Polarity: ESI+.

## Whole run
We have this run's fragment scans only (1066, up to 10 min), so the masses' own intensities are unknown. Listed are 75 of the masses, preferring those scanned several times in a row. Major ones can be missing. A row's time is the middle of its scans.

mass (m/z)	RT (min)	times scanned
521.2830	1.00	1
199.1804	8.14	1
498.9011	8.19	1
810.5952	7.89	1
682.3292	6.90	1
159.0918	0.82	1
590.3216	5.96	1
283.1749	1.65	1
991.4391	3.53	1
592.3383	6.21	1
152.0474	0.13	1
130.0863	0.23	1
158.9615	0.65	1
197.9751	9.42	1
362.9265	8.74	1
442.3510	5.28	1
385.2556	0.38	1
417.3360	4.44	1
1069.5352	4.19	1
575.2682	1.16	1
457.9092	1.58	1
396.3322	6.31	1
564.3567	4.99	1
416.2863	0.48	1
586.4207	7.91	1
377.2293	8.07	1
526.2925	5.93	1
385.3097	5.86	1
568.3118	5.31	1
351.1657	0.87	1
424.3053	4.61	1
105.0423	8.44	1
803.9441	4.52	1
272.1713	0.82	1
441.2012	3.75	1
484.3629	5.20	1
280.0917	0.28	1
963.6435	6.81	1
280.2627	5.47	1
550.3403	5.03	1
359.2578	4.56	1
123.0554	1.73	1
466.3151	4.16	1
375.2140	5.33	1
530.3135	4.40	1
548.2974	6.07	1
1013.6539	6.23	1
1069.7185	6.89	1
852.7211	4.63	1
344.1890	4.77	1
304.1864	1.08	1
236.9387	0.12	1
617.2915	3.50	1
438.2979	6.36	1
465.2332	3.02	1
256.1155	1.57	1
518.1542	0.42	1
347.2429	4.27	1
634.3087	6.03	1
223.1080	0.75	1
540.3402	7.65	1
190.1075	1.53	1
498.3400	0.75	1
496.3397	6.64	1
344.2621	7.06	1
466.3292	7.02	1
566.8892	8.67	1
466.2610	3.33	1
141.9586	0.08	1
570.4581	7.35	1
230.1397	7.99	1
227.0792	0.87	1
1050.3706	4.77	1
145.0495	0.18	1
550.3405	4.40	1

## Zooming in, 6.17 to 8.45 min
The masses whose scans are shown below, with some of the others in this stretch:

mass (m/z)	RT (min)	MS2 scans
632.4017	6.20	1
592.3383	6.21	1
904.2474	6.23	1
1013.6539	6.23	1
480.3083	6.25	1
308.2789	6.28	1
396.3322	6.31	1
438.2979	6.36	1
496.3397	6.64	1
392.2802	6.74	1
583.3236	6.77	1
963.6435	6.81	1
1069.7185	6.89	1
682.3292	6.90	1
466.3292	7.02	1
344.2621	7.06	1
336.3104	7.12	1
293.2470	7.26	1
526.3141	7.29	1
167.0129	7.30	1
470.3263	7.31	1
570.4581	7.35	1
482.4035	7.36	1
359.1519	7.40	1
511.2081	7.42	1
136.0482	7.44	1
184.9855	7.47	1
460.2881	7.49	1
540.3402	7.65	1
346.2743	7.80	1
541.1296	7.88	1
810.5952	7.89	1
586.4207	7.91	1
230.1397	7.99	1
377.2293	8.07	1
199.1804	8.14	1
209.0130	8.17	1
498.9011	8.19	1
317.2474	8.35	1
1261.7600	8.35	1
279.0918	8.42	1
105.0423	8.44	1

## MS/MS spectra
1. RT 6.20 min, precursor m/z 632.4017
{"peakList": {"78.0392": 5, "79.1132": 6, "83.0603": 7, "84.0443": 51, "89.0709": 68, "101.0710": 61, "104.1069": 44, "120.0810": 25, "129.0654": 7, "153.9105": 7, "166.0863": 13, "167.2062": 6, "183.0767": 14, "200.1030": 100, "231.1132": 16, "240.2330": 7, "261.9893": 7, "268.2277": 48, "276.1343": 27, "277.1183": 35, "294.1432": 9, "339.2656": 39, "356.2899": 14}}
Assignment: Likely CCCCCCCCCCCCCC(=O)NCC(=O)NC(C)C(=O)NC(CCC(N)=O)C(=O)NC(Cc1ccccc1)C(=O)O or a close isomer (C33H53N5O7, [M+H]+).
Peaks:
356.2899: C19H38N3O3+
339.2656: C19H35N2O3+
277.1183: C14H17N2O4+
276.1343: C14H18N3O3+
268.2277: C16H30NO2+
240.2330: C15H30NO+
231.1132: C13H15N2O2+
200.1030: C8H14N3O3+
183.0767: C8H11N2O3+
166.0863: C9H12NO2+
129.0654: C5H9N2O2+
120.0810: C8H10N+
104.1069: C5H14NO+
101.0710: C4H9N2O+
89.0709: C3H9N2O+
84.0443: C4H6NO+
83.0603: C4H7N2+

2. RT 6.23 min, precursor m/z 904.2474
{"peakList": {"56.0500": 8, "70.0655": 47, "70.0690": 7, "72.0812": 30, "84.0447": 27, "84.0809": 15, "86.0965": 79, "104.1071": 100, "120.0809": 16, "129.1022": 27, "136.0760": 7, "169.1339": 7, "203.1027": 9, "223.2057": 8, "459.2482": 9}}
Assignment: Small ions: 169.1339 C9H17N2O+, 136.0760 C8H10NO+, 129.1022 C6H13N2O+, 120.0809 C8H10N+, 104.1071 C5H14NO+, 86.0965 C5H12N+, 84.0809 C5H10N+, 84.0447 C4H6NO+, 72.0812 C4H10N+, 70.0655 C4H8N+, 56.0500 C3H6N+. Often a marker: 120.0809 (phenylalanine immonium), 104.1071 (choline), 86.0965 (leucine or isoleucine immonium); isomers are possible. No formula scored well. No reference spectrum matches.

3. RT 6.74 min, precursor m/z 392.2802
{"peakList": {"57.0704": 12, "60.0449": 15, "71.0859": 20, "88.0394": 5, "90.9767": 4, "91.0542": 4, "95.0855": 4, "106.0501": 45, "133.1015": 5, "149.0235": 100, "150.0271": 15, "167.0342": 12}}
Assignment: Likely the lipid FA 20:4 amide of serine (C23H37NO4, [M+H]+).
Peaks:
167.0342: C8H7O4+
149.0235: C8H5O3+
133.1015: C10H13+
106.0501: C3H8NO3+
95.0855: C7H11+
91.0542: C7H7+
88.0394: C3H6NO2+
71.0859: C5H11+
60.0449: C2H6NO+
57.0704: C4H9+

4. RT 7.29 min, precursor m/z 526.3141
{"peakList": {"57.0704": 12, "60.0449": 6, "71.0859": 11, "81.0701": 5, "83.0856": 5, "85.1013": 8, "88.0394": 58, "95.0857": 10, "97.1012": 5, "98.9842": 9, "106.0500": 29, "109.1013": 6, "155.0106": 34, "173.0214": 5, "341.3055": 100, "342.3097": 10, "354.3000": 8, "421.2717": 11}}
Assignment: Tentatively the lipid LPS 18:0 (C24H48NO9P, [M+H]+).
Peaks:
421.2717: C21H42O6P+
354.3000: C21H40NO3+
341.3055: C21H41O3+
173.0214: C3H10O6P+
155.0106: C3H8O5P+
109.1013: C8H13+
106.0500: C3H8NO3+
98.9842: H4O4P+
97.1012: C7H13+
95.0857: C7H11+
88.0394: C3H6NO2+
85.1013: C6H13+
83.0856: C6H11+
81.0701: C6H9+
71.0859: C5H11+
60.0449: C2H6NO+
57.0704: C4H9+

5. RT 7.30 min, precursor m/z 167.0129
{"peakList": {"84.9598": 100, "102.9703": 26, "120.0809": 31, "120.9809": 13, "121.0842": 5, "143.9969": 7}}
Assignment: Likely calcium adduct ion: CaC5H7N2O2+.

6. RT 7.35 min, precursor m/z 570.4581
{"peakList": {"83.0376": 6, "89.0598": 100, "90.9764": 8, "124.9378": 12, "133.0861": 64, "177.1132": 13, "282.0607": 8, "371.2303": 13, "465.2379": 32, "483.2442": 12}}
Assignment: Likely formula C29H60O9 ([M+NH4]+, ion C29H64NO9+). Likely class: Organooxygen compounds. This scan alone may not settle the call.
Peaks:
177.1132: C8H17O4+
133.0861: C6H13O3+
89.0598: C4H9O2+
Candidates for C29H60O9 [M+NH4]+, with the chance of each:
CCCCCCCCCCCCCOCCOCCOCCOCCOCCOCCOCCOCCO: 0.48
CC(C)CCCCCCCCCCOCCOCCOCCOCCOCCOCCOCCOCCO: 0.04
CCCCCCCCCCCC(C)OCCOCCOCCOCCOCCOCCOCCOCCO: 0.04
other: 0.44

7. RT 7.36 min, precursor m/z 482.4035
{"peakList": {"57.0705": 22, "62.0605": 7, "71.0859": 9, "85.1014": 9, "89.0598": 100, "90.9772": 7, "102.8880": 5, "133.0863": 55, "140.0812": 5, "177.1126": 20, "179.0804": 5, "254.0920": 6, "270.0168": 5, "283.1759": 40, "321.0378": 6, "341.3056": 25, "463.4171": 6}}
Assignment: Likely formula C25H52O7 ([M+NH4]+, ion C25H56NO7+).
Peaks:
283.1759: C12H27O7+
85.1014: C6H13+
71.0859: C5H11+
57.0705: C4H9+

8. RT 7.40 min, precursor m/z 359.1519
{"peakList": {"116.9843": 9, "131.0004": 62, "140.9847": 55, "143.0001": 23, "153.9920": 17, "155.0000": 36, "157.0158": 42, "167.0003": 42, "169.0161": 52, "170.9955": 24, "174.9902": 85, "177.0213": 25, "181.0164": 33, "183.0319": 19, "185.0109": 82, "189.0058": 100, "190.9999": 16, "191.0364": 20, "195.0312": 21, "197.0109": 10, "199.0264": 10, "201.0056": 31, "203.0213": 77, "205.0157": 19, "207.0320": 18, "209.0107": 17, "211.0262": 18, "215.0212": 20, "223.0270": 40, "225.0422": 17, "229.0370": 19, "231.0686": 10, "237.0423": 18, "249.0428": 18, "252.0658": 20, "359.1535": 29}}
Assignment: Likely metal adduct ion.

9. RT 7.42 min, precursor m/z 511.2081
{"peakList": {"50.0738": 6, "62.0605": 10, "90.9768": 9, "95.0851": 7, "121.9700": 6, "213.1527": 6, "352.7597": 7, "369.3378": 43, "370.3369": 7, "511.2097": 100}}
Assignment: Tentative composition C30H32NaO6+. This scan alone may not settle the call.

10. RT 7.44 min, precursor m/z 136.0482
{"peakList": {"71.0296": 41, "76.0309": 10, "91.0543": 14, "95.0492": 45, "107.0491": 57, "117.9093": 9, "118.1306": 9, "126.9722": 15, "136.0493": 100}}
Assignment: Tentative composition C4H7N3NaO+. This ion alone may not settle the call.

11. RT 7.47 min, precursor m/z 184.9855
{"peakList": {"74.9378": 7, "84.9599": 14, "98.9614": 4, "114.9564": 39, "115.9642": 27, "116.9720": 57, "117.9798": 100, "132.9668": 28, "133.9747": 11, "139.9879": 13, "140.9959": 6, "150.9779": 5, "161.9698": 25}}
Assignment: Likely inorganic or metal-containing ion.

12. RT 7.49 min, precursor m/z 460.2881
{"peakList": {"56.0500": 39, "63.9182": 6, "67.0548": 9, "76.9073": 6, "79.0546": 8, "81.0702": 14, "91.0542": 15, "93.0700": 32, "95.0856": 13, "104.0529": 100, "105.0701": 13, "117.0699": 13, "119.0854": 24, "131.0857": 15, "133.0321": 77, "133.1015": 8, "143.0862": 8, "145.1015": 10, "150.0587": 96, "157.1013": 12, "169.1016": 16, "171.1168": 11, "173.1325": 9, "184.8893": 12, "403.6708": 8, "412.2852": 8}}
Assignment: Tentatively the lipid FA 22:6 amide of methionine (C27H41NO3S, [M+H]+).
Peaks:
412.2852: C26H38NO3+ (loss of CH4S)
173.1325: C13H17+
171.1168: C13H15+
169.1016: C13H13+
157.1013: C12H13+
150.0587: C5H12NO2S+
145.1015: C11H13+
143.0862: C11H11+
133.1015: C10H13+
133.0321: C5H9O2S+
131.0857: C10H11+
119.0854: C9H11+
117.0699: C9H9+
105.0701: C8H9+
104.0529: C4H10NS+
95.0856: C7H11+
93.0700: C7H9+
91.0542: C7H7+
81.0702: C6H9+
79.0546: C6H7+
67.0548: C5H7+
56.0500: C3H6N+

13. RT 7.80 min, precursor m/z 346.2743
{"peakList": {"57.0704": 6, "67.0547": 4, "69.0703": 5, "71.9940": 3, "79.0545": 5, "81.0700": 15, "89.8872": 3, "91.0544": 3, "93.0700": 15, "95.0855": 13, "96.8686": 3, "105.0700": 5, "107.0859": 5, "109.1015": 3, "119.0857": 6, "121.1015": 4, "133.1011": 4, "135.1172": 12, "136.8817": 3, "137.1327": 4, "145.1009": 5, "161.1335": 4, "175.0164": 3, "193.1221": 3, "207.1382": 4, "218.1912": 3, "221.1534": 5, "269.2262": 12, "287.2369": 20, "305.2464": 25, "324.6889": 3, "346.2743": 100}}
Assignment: Ion formula C22H36NO2+; adduct and structure open.
Peaks:
346.2743: C22H36NO2+ (precursor)
287.2369: C20H31O+ (loss of C2H5NO)
269.2262: C20H29+ (loss of C2H7NO2)
221.1534: C14H21O2+
218.1912: C15H24N+
207.1382: C13H19O2+
193.1221: C12H17O2+
161.1335: C12H17+
145.1009: C11H13+
137.1327: C10H17+
135.1172: C10H15+
133.1011: C10H13+
121.1015: C9H13+
119.0857: C9H11+
109.1015: C8H13+
107.0859: C8H11+
105.0700: C8H9+
95.0855: C7H11+
93.0700: C7H9+
91.0544: C7H7+
81.0700: C6H9+
79.0545: C6H7+
69.0703: C5H9+
67.0547: C5H7+
57.0704: C4H9+

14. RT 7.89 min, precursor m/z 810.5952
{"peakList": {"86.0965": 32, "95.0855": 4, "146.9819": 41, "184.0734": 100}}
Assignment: Small ions: 86.0965 C5H12N+. No formula scored well. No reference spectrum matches. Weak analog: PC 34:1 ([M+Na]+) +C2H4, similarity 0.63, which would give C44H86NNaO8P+.

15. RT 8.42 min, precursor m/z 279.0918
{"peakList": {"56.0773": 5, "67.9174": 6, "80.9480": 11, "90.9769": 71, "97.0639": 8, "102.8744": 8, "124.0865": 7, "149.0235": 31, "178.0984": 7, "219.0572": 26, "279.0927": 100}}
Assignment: Ion formula C18H16OP+; adduct and structure open. Much of the strong signal is not assigned to this ion.

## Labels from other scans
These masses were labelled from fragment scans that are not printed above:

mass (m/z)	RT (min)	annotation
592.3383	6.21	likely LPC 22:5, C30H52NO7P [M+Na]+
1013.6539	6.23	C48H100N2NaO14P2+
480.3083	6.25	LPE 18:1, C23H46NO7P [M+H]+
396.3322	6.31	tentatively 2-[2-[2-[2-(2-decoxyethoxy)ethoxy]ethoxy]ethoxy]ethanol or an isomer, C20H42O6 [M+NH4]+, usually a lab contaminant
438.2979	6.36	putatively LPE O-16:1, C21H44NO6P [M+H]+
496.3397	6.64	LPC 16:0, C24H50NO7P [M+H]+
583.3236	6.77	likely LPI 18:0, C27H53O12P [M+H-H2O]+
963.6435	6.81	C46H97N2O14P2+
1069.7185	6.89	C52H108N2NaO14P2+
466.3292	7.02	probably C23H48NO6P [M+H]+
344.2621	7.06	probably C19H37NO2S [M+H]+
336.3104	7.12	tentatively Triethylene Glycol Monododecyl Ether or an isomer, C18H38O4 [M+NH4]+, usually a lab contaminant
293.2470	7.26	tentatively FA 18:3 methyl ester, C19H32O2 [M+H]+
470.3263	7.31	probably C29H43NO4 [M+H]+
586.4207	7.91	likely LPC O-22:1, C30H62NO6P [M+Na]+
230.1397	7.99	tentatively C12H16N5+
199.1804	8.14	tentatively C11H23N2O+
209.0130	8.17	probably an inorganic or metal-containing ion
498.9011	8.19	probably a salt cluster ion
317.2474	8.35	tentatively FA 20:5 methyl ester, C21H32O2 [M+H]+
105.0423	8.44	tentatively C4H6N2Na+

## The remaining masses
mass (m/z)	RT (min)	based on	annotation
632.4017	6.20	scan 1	likely CCCCCCCCCCCCCC(=O)NCC(=O)NC(C)C(=O)NC(CCC(N)=O)C(=O)NC(Cc1ccccc1)C(=O)O or an isomer, C33H53N5O7 [M+H]+
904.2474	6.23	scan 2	unlabelled
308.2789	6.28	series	probably a PEG-type polymer or detergent, one of a series 44.026 Da apart in neutral mass
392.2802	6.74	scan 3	likely FA 20:4 amide of serine, C23H37NO4 [M+H]+
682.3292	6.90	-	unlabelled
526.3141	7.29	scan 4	tentatively LPS 18:0, C24H48NO9P [M+H]+
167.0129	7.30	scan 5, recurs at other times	probably a calcium adduct ion (perhaps background, or a peak's tail)
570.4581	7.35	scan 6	probably C29H60O9 [M+NH4]+
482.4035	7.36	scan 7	probably C25H52O7 [M+NH4]+
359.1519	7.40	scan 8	probably a metal adduct ion
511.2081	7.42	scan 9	tentatively C30H32NaO6+
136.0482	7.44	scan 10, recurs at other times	tentatively C4H7N3NaO+ (perhaps background, or a peak's tail)
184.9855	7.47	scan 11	probably an inorganic or metal-containing ion
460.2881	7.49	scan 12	tentatively FA 22:6 amide of methionine, C27H41NO3S [M+H]+
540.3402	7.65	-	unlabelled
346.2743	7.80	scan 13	C22H36NO2+
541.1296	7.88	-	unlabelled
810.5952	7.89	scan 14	unlabelled
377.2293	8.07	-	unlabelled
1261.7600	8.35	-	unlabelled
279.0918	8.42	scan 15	probably C18H16OP+ (the spectrum may be mixed)